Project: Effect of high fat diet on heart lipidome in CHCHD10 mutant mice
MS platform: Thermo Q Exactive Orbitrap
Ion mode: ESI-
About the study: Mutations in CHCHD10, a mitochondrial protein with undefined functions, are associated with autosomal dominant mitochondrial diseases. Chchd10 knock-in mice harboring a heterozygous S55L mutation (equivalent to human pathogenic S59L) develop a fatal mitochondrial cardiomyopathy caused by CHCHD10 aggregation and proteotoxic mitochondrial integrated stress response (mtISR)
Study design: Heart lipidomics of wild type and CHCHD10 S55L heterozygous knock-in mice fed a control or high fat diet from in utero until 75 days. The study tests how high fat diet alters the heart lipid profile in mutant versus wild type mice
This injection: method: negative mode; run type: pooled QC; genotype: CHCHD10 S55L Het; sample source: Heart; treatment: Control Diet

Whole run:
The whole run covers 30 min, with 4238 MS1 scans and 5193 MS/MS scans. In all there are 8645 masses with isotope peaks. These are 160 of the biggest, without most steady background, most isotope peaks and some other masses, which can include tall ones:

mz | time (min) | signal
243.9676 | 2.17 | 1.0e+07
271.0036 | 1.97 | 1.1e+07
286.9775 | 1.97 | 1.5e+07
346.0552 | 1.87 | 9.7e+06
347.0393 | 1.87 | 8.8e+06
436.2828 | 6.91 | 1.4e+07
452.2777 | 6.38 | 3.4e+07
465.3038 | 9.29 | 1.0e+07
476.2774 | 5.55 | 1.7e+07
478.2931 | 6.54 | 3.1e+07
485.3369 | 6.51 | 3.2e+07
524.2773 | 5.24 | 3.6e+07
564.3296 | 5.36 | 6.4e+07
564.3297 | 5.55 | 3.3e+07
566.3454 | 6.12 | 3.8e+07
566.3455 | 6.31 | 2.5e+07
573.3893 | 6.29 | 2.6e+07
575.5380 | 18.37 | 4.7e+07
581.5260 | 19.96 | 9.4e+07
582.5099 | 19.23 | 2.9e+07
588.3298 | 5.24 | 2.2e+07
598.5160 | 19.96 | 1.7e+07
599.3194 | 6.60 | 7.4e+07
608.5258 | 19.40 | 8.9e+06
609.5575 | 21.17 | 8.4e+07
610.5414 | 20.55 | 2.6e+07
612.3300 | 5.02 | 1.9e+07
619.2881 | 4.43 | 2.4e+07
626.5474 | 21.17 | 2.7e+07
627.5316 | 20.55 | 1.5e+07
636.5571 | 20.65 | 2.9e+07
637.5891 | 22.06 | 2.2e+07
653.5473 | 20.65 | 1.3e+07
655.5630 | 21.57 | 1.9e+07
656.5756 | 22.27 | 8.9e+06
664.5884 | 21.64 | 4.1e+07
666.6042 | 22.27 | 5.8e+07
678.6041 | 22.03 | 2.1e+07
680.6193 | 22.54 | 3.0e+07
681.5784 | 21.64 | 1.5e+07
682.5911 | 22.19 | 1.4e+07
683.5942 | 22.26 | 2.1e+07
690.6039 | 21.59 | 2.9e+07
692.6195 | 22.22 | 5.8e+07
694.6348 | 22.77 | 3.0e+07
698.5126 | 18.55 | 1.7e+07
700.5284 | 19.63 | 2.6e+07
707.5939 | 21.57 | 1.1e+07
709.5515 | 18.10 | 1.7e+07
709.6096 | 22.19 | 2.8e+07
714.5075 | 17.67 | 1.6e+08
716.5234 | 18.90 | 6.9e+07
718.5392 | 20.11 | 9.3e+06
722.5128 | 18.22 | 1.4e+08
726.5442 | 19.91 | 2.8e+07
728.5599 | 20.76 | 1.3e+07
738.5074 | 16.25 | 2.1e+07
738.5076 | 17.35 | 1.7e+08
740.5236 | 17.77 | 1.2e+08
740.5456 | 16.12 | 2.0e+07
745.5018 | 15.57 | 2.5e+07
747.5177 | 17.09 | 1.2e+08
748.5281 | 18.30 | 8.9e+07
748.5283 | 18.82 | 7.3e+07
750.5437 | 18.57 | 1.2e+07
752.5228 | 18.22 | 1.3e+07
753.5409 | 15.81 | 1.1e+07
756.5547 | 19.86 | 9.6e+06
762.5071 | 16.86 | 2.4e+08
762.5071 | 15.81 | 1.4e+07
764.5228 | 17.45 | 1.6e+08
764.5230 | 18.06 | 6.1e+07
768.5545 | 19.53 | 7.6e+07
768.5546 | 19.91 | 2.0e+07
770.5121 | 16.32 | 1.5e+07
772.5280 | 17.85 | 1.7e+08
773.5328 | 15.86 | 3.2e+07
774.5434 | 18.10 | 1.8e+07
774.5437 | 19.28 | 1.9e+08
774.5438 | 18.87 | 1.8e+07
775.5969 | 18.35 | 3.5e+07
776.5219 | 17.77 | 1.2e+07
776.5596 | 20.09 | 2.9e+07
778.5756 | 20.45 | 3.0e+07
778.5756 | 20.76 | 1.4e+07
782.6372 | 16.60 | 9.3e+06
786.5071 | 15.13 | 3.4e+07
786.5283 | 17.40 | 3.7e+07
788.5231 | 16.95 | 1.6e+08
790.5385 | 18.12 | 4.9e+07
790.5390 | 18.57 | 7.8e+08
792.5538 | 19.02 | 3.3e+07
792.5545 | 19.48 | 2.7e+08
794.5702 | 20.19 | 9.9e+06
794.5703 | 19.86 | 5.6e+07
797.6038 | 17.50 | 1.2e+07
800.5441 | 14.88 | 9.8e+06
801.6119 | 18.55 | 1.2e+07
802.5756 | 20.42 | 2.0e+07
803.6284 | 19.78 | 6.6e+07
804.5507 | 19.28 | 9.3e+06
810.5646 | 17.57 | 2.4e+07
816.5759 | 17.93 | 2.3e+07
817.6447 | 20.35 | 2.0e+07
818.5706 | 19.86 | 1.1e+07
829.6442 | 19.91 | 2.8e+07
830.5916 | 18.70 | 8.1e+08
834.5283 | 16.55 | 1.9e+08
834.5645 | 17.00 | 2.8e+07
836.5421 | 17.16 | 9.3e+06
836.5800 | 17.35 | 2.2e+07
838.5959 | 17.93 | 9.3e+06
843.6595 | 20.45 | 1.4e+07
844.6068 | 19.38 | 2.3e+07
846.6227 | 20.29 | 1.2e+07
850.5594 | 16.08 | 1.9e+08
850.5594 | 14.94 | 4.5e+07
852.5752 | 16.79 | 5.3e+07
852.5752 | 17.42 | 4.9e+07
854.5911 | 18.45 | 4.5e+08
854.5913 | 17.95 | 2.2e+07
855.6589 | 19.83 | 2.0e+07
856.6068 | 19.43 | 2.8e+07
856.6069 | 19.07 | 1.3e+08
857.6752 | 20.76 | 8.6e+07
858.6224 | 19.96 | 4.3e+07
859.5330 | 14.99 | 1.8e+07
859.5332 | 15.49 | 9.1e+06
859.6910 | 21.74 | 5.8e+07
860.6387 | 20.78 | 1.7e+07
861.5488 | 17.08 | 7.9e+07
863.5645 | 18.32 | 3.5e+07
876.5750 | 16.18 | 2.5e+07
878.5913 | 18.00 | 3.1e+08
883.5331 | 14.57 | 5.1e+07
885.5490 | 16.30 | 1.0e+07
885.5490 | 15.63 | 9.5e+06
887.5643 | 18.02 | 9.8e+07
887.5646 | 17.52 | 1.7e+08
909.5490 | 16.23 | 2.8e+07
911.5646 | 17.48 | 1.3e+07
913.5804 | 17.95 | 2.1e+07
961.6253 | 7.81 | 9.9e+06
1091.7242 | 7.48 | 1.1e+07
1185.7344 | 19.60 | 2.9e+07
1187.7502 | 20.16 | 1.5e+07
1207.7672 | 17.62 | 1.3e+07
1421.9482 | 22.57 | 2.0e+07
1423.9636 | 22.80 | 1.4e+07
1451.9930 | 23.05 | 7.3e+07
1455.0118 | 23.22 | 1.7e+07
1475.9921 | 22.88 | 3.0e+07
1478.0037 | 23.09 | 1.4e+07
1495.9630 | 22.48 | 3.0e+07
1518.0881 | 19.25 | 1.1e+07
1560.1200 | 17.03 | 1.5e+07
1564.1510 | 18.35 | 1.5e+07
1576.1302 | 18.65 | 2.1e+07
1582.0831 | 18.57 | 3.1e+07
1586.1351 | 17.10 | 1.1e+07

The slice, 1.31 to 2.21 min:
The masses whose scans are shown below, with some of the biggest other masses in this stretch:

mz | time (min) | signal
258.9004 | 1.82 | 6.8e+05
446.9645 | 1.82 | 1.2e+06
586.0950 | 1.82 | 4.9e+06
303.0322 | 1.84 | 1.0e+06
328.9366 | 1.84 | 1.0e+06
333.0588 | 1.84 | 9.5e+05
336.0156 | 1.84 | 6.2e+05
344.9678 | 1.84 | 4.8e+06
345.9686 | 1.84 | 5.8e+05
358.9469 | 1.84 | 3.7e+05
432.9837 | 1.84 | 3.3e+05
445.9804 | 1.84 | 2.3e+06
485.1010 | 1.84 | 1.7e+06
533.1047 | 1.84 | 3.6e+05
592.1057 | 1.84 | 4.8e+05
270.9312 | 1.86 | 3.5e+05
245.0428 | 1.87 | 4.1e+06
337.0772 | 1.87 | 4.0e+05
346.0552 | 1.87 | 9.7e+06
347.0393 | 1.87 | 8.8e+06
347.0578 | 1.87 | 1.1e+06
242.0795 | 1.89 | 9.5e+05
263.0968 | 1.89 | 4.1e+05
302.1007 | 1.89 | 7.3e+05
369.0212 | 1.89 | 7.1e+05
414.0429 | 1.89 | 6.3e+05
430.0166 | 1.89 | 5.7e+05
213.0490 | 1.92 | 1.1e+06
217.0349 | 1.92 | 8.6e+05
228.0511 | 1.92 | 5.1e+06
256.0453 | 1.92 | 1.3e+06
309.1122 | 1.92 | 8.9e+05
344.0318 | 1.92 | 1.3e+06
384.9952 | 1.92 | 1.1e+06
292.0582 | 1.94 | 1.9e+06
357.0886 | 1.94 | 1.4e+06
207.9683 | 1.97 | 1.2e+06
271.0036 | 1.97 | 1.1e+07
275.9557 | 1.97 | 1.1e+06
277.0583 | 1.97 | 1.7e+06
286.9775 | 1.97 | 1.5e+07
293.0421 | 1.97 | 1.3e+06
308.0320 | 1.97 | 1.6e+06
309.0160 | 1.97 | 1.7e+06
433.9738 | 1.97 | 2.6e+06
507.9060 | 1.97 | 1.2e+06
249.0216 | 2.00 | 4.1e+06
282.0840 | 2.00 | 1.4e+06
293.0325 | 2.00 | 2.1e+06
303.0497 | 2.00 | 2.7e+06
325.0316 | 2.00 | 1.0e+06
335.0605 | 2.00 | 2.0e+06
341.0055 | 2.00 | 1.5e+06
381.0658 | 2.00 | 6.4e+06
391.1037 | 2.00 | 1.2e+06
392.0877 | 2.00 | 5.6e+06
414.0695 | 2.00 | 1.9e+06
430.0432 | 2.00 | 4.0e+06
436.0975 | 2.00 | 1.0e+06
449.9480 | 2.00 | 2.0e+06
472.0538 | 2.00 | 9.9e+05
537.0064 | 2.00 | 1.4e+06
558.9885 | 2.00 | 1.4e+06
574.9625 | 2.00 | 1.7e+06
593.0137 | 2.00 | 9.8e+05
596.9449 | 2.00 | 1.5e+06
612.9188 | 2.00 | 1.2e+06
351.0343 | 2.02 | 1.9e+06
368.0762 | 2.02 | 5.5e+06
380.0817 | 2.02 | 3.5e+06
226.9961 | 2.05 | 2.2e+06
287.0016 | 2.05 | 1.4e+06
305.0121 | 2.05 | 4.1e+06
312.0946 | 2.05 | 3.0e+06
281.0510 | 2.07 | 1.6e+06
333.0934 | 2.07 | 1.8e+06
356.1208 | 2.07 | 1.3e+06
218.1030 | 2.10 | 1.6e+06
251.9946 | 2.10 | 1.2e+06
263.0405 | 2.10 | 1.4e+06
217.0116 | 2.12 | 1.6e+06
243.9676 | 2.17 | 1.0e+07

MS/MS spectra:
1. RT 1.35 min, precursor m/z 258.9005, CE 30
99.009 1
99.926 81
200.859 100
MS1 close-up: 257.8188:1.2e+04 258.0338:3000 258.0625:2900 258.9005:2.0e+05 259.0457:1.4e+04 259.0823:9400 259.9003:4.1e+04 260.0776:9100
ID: Reads as inorganic or metal-containing ion. This scan alone may not settle the call. Confidence 0.78.

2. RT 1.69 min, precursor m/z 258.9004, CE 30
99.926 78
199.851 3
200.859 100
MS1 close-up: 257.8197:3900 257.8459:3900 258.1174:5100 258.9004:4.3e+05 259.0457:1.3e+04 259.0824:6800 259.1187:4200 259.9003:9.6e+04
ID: Reads as inorganic or metal-containing ion. Confidence 0.80.

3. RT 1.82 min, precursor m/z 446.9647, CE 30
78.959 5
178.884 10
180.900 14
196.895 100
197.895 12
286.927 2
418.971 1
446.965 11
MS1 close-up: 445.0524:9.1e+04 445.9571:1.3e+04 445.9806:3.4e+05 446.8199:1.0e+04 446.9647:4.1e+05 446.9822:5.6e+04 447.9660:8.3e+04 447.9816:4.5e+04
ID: Reads as inorganic or metal-containing ion. Confidence 0.80.

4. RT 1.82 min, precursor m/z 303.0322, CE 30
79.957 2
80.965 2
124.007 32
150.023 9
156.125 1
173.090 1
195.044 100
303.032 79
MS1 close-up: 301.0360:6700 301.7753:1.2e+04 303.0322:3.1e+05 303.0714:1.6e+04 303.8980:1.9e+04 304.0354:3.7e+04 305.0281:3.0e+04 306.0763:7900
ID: Ion C7H15N2O7S2-, likely [M-H]- of C7H16N2O7S2; structure open. Confidence 0.99. Likely class: Carboxylic acids and derivatives.
Chance of each structure for C7H16N2O7S2 [M-H]-: CC(NCCS(=O)(=O)O)C(=O)NCCS(=O)(=O)O (in silico), p=14% | CN(CCS(=O)(=O)O)CC(=O)NCCS(=O)(=O)O (in silico), p=3% | not listed, p=83%
Annotated peaks: m/z 303.032 C7H15N2O7S2- precursor | m/z 195.044 C5H11N2O4S- (C2H4O3S lost) | m/z 150.023 C4H8NO3S- (C3H7NO4S lost) | m/z 124.007 C2H6NO3S- (C5H9NO4S lost)

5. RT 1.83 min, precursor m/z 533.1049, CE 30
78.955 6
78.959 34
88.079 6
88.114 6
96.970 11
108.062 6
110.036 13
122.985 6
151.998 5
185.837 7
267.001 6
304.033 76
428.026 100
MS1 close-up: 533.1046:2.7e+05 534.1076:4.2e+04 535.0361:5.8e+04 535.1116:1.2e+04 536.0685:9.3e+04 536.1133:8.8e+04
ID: Ion formula C15H27N4O13P2-; adduct and structure open. Confidence 0.99.
Annotated peaks: m/z 428.026 C11H16N3O11P2- (C4H11NO2 lost) | m/z 304.033 C9H11N3O7P- | m/z 122.985 C2H4O4P- | m/z 110.036 C4H4N3O- | m/z 96.970 H2O4P- | m/z 88.114 C5H14N- | m/z 78.959 O3P-

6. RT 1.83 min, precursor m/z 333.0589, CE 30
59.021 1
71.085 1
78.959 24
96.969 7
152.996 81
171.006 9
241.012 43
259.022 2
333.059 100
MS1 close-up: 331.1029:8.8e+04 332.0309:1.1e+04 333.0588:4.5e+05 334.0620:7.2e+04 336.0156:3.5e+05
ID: Ion C9H18O11P-, likely [M-H]- of C9H19O11P; structure open. Confidence 1.00.
Chance of each structure for C9H19O11P [M-H]-: Glycerylphosphoinositol, O=P(O)(OCC(O)CO)OC1C(O)C(O)C(O)C(O)C1O, p=49% | O=P(O)(OCC(O)CO)OC1OC(CO)C(O)C(O)C1O, p=7% | O=P(O)(OC(CO)CO)OC1C(O)C(O)C(O)C(O)C1O (in silico), p=3% | not listed, p=41%
Annotated peaks: m/z 333.059 C9H18O11P- precursor | m/z 241.012 C6H10O8P- (C3H8O3 lost) | m/z 171.006 C3H8O6P- (C6H10O5 lost) | m/z 152.996 C3H6O5P- (C6H12O6 lost) | m/z 96.969 H2O4P- | m/z 78.959 O3P-

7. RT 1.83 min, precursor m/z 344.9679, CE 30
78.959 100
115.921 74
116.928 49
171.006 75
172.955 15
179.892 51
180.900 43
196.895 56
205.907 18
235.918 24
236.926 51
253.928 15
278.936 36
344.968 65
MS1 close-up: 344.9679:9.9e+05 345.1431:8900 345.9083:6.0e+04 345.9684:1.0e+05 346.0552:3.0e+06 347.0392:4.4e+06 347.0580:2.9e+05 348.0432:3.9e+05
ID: Reads as inorganic or metal-containing ion. Confidence 0.80.

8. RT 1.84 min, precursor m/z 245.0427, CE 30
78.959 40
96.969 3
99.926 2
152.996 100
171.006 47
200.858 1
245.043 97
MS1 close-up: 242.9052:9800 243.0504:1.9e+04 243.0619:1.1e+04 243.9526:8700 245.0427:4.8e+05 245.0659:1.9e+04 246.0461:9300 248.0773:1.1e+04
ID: Ion formula C6H14O8P-; adduct and structure open. Confidence 1.00.
Annotated peaks: m/z 245.043 C6H14O8P- precursor | m/z 171.006 C3H8O6P- (C3H6O2 lost) | m/z 152.996 C3H6O5P- (C3H8O3 lost) | m/z 78.959 O3P- (C6H14O5 lost)

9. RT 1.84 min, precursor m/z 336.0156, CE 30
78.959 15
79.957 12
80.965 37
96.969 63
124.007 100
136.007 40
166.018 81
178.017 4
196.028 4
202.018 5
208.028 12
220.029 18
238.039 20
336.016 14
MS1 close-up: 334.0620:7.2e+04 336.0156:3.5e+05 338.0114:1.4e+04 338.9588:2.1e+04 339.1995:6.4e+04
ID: Ion C7H15NO10PS-, likely [M-H]- of C7H16NO10PS; structure open. Confidence 0.82.
Chance of each structure for C7H16NO10PS [M-H]-: O=C(COP(=O)(O)O)C(O)C(O)CNCCS(=O)(=O)O (in silico), p=11% | not listed, p=89%
Annotated peaks: m/z 336.016 C7H15NO10PS- precursor | m/z 238.039 C7H12NO6S- (H3PO4 lost) | m/z 208.028 C6H10NO5S- (CH5O5P lost) | m/z 178.017 C5H8NO4S- (C2H7O6P lost) | m/z 166.018 C4H8NO4S- (C3H7O6P lost) | m/z 136.007 C3H6NO3S- | m/z 124.007 C2H6NO3S- | m/z 96.969 H2O4P- | m/z 80.965 HO3S- | m/z 78.959 O3P-

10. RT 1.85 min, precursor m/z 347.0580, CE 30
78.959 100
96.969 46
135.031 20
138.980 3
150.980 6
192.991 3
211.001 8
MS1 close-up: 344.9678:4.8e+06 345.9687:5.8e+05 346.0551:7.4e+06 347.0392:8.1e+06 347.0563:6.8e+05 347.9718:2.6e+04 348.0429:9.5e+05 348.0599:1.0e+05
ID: [M-H]- of C10H14N5O7P, probably adenosine 5'-monophosphate, Nc1ncnc2c1ncn2C1OC(COP(=O)(O)O)C(O)C1O. Confidence 0.76. Likely class: Purine nucleotides. The selected precursor is its M+1 isotope peak. The spectrum may be mixed.

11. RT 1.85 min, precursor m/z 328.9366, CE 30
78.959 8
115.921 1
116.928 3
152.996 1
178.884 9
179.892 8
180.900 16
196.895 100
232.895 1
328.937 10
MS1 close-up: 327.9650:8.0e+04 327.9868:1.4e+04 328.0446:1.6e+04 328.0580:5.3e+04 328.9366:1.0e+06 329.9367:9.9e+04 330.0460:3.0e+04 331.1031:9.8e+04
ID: Reads as inorganic or metal-containing ion. Confidence 0.80.

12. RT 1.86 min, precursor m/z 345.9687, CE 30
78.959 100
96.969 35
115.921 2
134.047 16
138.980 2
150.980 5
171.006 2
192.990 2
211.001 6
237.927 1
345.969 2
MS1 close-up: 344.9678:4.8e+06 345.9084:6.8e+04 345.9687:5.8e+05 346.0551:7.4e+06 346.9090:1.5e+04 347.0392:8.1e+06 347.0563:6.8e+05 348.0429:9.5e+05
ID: Reads as inorganic or metal-containing ion. Confidence 0.80. The spectrum may be mixed.

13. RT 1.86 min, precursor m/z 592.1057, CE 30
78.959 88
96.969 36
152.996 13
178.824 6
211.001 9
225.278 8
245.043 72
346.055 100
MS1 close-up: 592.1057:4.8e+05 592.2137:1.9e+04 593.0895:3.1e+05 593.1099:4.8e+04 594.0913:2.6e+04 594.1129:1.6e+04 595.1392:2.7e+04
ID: Formula candidates: C15H32NO19P2-, score 0.27; C22H27NO16P-, score 0.20. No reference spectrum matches.

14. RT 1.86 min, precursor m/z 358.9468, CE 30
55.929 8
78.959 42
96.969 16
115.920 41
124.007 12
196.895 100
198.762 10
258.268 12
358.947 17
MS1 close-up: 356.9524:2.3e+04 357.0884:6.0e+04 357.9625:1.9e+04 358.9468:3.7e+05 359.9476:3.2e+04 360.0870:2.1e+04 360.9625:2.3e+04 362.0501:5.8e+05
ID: Reads as inorganic or metal-containing ion. Confidence 0.65.

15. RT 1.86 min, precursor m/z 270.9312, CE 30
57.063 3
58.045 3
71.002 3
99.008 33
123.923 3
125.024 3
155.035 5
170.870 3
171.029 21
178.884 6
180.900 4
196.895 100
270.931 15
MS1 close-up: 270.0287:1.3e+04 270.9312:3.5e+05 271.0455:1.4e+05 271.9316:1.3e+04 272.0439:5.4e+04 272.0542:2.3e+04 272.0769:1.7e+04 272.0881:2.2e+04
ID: Reads as inorganic or metal-containing ion. Confidence 0.80.

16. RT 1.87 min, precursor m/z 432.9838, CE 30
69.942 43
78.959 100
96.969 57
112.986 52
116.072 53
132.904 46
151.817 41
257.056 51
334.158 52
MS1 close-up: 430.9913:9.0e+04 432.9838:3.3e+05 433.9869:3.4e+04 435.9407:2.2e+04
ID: Reads as inorganic or metal-containing ion. Confidence 0.65.

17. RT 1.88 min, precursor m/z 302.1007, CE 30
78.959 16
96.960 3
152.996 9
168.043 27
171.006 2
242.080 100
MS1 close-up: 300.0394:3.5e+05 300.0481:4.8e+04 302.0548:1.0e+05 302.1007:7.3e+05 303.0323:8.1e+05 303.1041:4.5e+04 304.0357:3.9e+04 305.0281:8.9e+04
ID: Ion formula C9H21NO8P-; adduct and structure open. Confidence 1.00. Likely class: Organic phosphoric acids and derivatives.
Chance of each structure: Glycero-3-phosphocholine, C[N+](C)(C)CCOP(=O)([O-])OCC(O)CO as [M+HCOO]-, p=28% | CN(C)CCOP(=O)(O)OCC(O)CO as [M+CH3COO]-, p=9% | beta-glycerylphosphocholine, C[N+](C)(C)CCOP(=O)([O-])OC(CO)CO as [M+HCOO]-, p=5% | not listed, p=58%
Annotated peaks: m/z 242.080 C7H17NO6P- (C2H4O2 lost) | m/z 168.043 C4H11NO4P- (C5H10O4 lost) | m/z 152.996 C3H6O5P- (C6H15NO3 lost) | m/z 78.959 O3P-

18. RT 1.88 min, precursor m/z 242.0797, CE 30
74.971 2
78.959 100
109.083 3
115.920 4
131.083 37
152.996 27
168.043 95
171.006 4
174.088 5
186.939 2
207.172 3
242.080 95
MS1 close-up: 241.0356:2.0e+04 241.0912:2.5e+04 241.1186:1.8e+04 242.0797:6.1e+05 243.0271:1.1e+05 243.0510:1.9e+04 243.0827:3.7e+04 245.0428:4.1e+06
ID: Appears at about the same time as scan 17, which has this ion among its fragments, so it may be a piece formed before the scan. Without that clue: Ion formula C7H17NO6P-; adduct and structure open. Confidence 1.00.
Annotated peaks: m/z 242.080 C7H17NO6P- precursor | m/z 171.006 C3H8O6P- (C4H9N lost) | m/z 168.043 C4H11NO4P- (C3H6O2 lost) | m/z 152.996 C3H6O5P- (C4H11NO lost) | m/z 78.959 O3P- (C7H17NO3 lost)

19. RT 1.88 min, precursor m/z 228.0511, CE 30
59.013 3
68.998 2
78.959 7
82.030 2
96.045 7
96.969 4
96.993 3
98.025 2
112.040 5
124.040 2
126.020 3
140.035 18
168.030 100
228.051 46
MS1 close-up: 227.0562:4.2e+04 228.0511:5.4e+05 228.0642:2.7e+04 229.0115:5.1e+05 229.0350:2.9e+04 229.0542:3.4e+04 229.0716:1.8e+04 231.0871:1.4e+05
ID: Ion formula C9H10NO6-; adduct and structure open. Confidence 1.00.
Annotated peaks: m/z 228.051 C9H10NO6- precursor | m/z 168.030 C7H6NO4- (C2H4O2 lost) | m/z 140.035 C6H6NO3- (C3H4O3 lost) | m/z 112.040 C5H6NO2- (C4H4O4 lost) | m/z 96.045 C5H6NO- (C4H4O5 lost)

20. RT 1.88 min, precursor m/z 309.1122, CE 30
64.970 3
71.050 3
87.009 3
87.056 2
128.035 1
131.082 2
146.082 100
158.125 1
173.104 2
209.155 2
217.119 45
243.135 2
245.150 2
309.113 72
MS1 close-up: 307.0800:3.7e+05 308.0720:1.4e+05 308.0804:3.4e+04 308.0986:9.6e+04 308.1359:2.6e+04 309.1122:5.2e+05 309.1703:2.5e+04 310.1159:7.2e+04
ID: Ion C11H21N2O6S-, likely [M-H]- of C11H22N2O6S; structure open. Confidence 0.98.
Chance of each structure for C11H22N2O6S [M-H]-: CC(C)(CO)C(O)C(=O)NCCC(=O)NCCS(=O)O (in silico), p=23% | not listed, p=77%
Annotated peaks: m/z 309.113 C11H21N2O6S- precursor | m/z 217.119 C9H17N2O4- (C2H4O2S lost) | m/z 146.082 C6H12NO3- (C5H9NO3S lost)

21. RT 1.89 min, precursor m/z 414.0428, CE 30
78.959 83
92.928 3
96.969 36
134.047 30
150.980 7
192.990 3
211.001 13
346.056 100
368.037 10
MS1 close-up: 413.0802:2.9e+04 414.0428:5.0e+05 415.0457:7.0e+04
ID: Tentative composition C11H14N5NaO9P-. This ion alone may not settle the call. Confidence 0.75.
Annotated peaks: m/z 368.037 C10H12N5NaO7P- (CH2O2 lost) | m/z 346.056 C10H13N5O7P- (CHNaO2 lost) | m/z 150.980 C3H4O5P- | m/z 96.969 H2O4P- | m/z 78.959 O3P-

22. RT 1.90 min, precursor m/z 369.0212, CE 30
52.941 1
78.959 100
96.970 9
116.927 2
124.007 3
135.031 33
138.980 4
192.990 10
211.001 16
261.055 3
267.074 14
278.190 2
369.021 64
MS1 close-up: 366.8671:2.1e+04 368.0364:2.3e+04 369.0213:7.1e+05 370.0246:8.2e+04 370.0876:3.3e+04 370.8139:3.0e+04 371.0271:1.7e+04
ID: [M+Na-2H]- of C10H13N4O8P, probably Inosine-5'-monophosphate, O=c1nc[nH]c2c1ncn2C1OC(COP(=O)(O)O)C(O)C1O. This ion alone may not settle the call. Confidence 0.85.
Annotated peaks: m/z 369.021 C10H11N4NaO8P- precursor | m/z 267.074 C10H11N4O5- (piece *OCC1OC(n2cnc3c(=O)nc[nH]c32)C(O)C1O) | m/z 96.970 H2O4P- dihydrogen phosphate | m/z 78.959 O3P- metaphosphate

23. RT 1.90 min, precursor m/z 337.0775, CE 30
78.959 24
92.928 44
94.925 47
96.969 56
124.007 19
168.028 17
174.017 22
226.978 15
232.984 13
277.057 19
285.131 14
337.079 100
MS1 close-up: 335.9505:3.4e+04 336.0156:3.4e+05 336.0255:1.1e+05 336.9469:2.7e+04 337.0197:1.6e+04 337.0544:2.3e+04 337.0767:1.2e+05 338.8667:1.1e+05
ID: Ion formula C12H17O11-; adduct and structure open. Some main peaks are unassigned, so the spectrum may be mixed.

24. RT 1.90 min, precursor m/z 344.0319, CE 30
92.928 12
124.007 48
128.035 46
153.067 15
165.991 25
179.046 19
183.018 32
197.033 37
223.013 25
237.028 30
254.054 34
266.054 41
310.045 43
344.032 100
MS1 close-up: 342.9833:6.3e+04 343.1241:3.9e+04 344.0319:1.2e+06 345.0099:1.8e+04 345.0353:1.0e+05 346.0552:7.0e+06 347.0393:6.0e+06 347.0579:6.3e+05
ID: Precursor loses H2S to 310.045. Formula candidates: C13H9F3N3O3S-, score 0.36. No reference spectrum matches.

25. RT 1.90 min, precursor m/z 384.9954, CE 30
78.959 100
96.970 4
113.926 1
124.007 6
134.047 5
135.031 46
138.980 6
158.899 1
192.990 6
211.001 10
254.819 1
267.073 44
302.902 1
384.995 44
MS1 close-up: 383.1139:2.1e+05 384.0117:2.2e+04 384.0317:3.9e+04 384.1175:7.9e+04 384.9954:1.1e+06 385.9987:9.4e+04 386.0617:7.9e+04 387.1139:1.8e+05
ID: Formula: undetermined. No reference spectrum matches.

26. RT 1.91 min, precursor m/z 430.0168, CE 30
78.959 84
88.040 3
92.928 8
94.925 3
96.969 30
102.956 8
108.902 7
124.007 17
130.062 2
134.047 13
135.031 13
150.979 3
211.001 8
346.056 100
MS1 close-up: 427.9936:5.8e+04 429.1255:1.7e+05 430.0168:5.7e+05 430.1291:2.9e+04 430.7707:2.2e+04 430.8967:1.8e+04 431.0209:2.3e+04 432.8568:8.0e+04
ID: Formula: undetermined. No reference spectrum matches.

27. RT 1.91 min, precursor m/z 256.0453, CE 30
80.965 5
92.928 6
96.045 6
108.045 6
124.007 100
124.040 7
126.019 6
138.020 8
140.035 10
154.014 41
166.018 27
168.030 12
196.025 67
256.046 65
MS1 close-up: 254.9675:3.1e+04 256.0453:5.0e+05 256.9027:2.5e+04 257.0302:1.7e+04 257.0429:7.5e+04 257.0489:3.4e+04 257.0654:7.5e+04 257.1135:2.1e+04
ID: Precursor loses C2H4O2 to 196.025. Formula: undetermined. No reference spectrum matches.

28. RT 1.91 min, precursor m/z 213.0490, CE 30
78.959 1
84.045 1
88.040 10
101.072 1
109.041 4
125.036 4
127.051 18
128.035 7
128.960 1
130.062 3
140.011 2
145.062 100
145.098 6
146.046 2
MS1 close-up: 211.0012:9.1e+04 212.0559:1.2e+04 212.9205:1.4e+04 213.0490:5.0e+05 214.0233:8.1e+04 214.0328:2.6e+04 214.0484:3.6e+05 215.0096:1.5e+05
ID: Formula: undetermined. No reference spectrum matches.

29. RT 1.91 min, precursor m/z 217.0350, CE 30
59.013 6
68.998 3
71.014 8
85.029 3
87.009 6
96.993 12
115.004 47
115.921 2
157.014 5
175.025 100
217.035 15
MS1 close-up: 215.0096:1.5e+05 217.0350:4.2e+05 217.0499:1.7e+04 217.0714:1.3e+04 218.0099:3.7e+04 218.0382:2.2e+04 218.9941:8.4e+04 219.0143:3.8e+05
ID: Ion C8H9O7-, likely [M-H]- of C8H10O7; structure open. Confidence 0.98.
Chance of each structure for C8H10O7 [M-H]-: CC(=O)OC1=C(O)C(C(O)CO)OC1=O, p=25% | CC(=O)OC1=C(O)C(=O)OC1C(O)CO, p=25% | CC(=O)OCC(O)C1OC(=O)C(O)=C1O, p=6% | not listed, p=44%
Annotated peaks: m/z 217.035 C8H9O7- precursor | m/z 175.025 C6H7O6- (C2H2O lost) | m/z 157.014 C6H5O5- (C2H4O2 lost) | m/z 115.004 C4H3O4- (C4H6O3 lost) | m/z 96.993 C4HO3- (C4H8O4 lost) | m/z 87.009 C3H3O3- (C5H6O4 lost) | m/z 71.014 C3H3O2- (C5H6O5 lost) | m/z 59.013 C2H3O2- (C6H6O5 lost)

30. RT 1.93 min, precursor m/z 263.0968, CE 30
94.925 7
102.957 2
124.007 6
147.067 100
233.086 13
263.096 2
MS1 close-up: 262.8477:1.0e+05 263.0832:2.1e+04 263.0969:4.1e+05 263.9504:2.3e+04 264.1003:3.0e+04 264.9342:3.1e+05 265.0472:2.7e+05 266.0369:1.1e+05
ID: Ion C12H15N4OS-, likely [M-H]- of C12H16N4OS; structure open. Confidence 0.97.
Annotated peaks: m/z 263.096 C12H15N4OS- precursor | m/z 233.086 C11H13N4S- (CH2O lost) | m/z 147.067 C7H7N4- (C5H8OS lost)

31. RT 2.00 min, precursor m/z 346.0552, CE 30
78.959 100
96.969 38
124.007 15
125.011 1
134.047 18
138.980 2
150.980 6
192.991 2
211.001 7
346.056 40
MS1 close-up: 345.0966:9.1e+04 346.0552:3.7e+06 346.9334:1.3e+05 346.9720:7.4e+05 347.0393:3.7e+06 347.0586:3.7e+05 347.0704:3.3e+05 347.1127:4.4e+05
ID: adenosine 5'-monophosphate, C10H14N5O7P, [M-H]-, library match (level 2). SMILES Nc1ncnc2c1ncn2C1OC(COP(=O)(O)O)C(O)C1O The spectrum does not separate it from 3'-AMP (Nc1ncnc2c1ncn2C1OC(CO)C(OP(=O)(O)O)C1O).
Annotated peaks: m/z 346.056 C10H13N5O7P- precursor | m/z 211.001 C5H8O7P- (C5H5N5 lost) | m/z 150.980 C3H4O5P- (C7H9N5O2 lost) | m/z 138.980 C2H4O5P- | m/z 134.047 C5H4N5- | m/z 96.969 H2O4P- | m/z 78.959 O3P-

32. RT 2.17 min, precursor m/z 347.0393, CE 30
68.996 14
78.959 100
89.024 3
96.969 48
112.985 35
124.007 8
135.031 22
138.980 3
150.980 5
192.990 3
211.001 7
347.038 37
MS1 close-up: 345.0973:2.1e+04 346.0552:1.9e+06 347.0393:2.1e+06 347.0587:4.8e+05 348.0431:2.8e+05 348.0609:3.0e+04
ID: This mass peaks at the same time as that of scan 22, and the two masses fit one molecule, C10H13N4O8P, as [M+Na-2H]- there and [M-H]- here. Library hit: Inosine-5'-monophosphate; C10H13N4O8P; [M-H]-; C1(COP(=O)(O)O)OC(n2cnc3c(=O)[nH]cnc32)C(O)C1O.
Annotated peaks: m/z 347.038 C10H12N4O8P- precursor | m/z 211.001 C5H8O7P- (piece *C1OC(COP(=O)(O)O)C(O)C1O) | m/z 192.990 C5H6O6P- (C5H6N4O2 lost) | m/z 150.980 C3H4O5P- (C7H8N4O3 lost) | m/z 138.980 C2H4O5P- | m/z 135.031 C5H3N4O- (piece *n1cnc2c(=O)[nH]cnc21) | m/z 96.969 H2O4P- dihydrogen phosphate | m/z 78.959 O3P- metaphosphate

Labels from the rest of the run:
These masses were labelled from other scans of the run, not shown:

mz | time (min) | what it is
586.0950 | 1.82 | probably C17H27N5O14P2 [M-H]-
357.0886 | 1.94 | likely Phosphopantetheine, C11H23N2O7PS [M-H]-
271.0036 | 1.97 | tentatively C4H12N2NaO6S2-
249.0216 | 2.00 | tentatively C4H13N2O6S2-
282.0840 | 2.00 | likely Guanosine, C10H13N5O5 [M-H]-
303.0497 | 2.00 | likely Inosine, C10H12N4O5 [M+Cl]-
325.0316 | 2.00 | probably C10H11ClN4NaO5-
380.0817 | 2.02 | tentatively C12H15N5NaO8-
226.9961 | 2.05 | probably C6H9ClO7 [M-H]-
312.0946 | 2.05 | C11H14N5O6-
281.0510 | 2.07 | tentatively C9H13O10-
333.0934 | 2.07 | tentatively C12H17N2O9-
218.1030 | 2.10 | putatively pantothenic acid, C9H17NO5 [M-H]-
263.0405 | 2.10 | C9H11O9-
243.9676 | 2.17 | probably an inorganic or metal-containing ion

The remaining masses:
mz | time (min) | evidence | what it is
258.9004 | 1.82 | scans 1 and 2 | probably an inorganic or metal-containing ion
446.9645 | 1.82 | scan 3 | probably an inorganic or metal-containing ion
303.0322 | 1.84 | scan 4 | probably C7H16N2O7S2 [M-H]-
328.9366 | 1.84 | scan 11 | probably an inorganic or metal-containing ion
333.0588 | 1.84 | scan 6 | probably C9H19O11P [M-H]-
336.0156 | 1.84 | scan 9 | probably C7H16NO10PS [M-H]-
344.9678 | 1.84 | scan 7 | probably an inorganic or metal-containing ion
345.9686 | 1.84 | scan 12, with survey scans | probably an isotope peak of 344.9678
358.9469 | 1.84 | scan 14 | probably an inorganic or metal-containing ion
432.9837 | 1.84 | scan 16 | probably an inorganic or metal-containing ion
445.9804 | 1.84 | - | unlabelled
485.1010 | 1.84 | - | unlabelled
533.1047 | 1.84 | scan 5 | C15H27N4O13P2-
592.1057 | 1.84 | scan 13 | unlabelled
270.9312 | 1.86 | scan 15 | probably an inorganic or metal-containing ion
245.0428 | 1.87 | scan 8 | C6H14O8P-
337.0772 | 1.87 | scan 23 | probably C12H17O11- (the spectrum may be mixed)
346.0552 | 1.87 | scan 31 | putatively adenosine 5'-monophosphate or an isomer, C10H14N5O7P [M-H]-
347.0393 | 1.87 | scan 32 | putatively Inosine-5'-monophosphate, C10H13N4O8P [M-H]-
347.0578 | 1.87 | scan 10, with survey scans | probably an isotope peak of 346.0552
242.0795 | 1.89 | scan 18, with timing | C7H17NO6P-, probably an in-source fragment of the molecule that gives 302.1007 (C9H21NO8P-)
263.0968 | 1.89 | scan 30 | probably C12H16N4OS [M-H]-
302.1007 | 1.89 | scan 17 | C9H21NO8P-
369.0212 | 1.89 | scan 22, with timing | probably [M+Na-2H]- of the molecule that gives 347.0393 (putatively Inosine-5'-monophosphate)
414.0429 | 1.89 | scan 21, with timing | probably [M-H+HCOONa]- of the molecule that gives 346.0552 (putatively adenosine 5'-monophosphate or an isomer)
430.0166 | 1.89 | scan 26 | unlabelled
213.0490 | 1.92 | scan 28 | unlabelled
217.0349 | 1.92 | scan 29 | probably C8H10O7 [M-H]-
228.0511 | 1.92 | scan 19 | C9H10NO6-
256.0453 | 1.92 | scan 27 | unlabelled
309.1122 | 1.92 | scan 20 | probably C11H22N2O6S [M-H]-
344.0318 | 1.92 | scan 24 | unlabelled
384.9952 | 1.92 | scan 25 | unlabelled
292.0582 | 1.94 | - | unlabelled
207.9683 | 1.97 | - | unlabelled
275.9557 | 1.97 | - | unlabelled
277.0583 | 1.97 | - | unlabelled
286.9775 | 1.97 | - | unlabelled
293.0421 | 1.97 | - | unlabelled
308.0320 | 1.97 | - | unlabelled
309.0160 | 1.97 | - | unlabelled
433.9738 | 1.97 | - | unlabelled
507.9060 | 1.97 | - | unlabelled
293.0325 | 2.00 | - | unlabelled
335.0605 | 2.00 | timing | probably [M-H+HCOONa]- of the molecule that gives 303.0497 (likely Inosine)
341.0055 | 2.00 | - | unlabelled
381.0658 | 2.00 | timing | probably [M+CF3COO]- of the molecule that gives 303.0497 (likely Inosine)
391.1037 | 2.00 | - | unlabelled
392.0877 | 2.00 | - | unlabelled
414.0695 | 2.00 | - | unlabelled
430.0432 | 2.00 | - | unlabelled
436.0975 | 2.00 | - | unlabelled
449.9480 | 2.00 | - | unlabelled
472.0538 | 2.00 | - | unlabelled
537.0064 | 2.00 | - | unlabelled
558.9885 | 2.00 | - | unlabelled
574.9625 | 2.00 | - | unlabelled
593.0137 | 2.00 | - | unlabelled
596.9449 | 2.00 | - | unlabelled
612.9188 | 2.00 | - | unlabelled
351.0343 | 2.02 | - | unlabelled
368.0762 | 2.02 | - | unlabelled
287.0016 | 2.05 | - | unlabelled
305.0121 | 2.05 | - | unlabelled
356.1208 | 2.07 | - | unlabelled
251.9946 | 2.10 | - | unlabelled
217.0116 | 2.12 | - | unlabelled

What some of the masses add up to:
- At 1.87 min, 2 masses probably come from one molecule, putatively adenosine 5'-monophosphate or an isomer (C10H14N5O7P): 346.0552 [M-H]- and 414.0429 [M-H+HCOONa]-.
- At 1.87 min, 2 masses probably come from one molecule, putatively Inosine-5'-monophosphate (C10H13N4O8P): 347.0393 [M-H]- and 369.0212 [M+Na-2H]-.
- At 2.00 min, 3 masses probably come from one molecule, likely Inosine (C10H12N4O5): 303.0497 [M+Cl]-, 335.0605 [M-H+HCOONa]- and 381.0658 [M+CF3COO]-.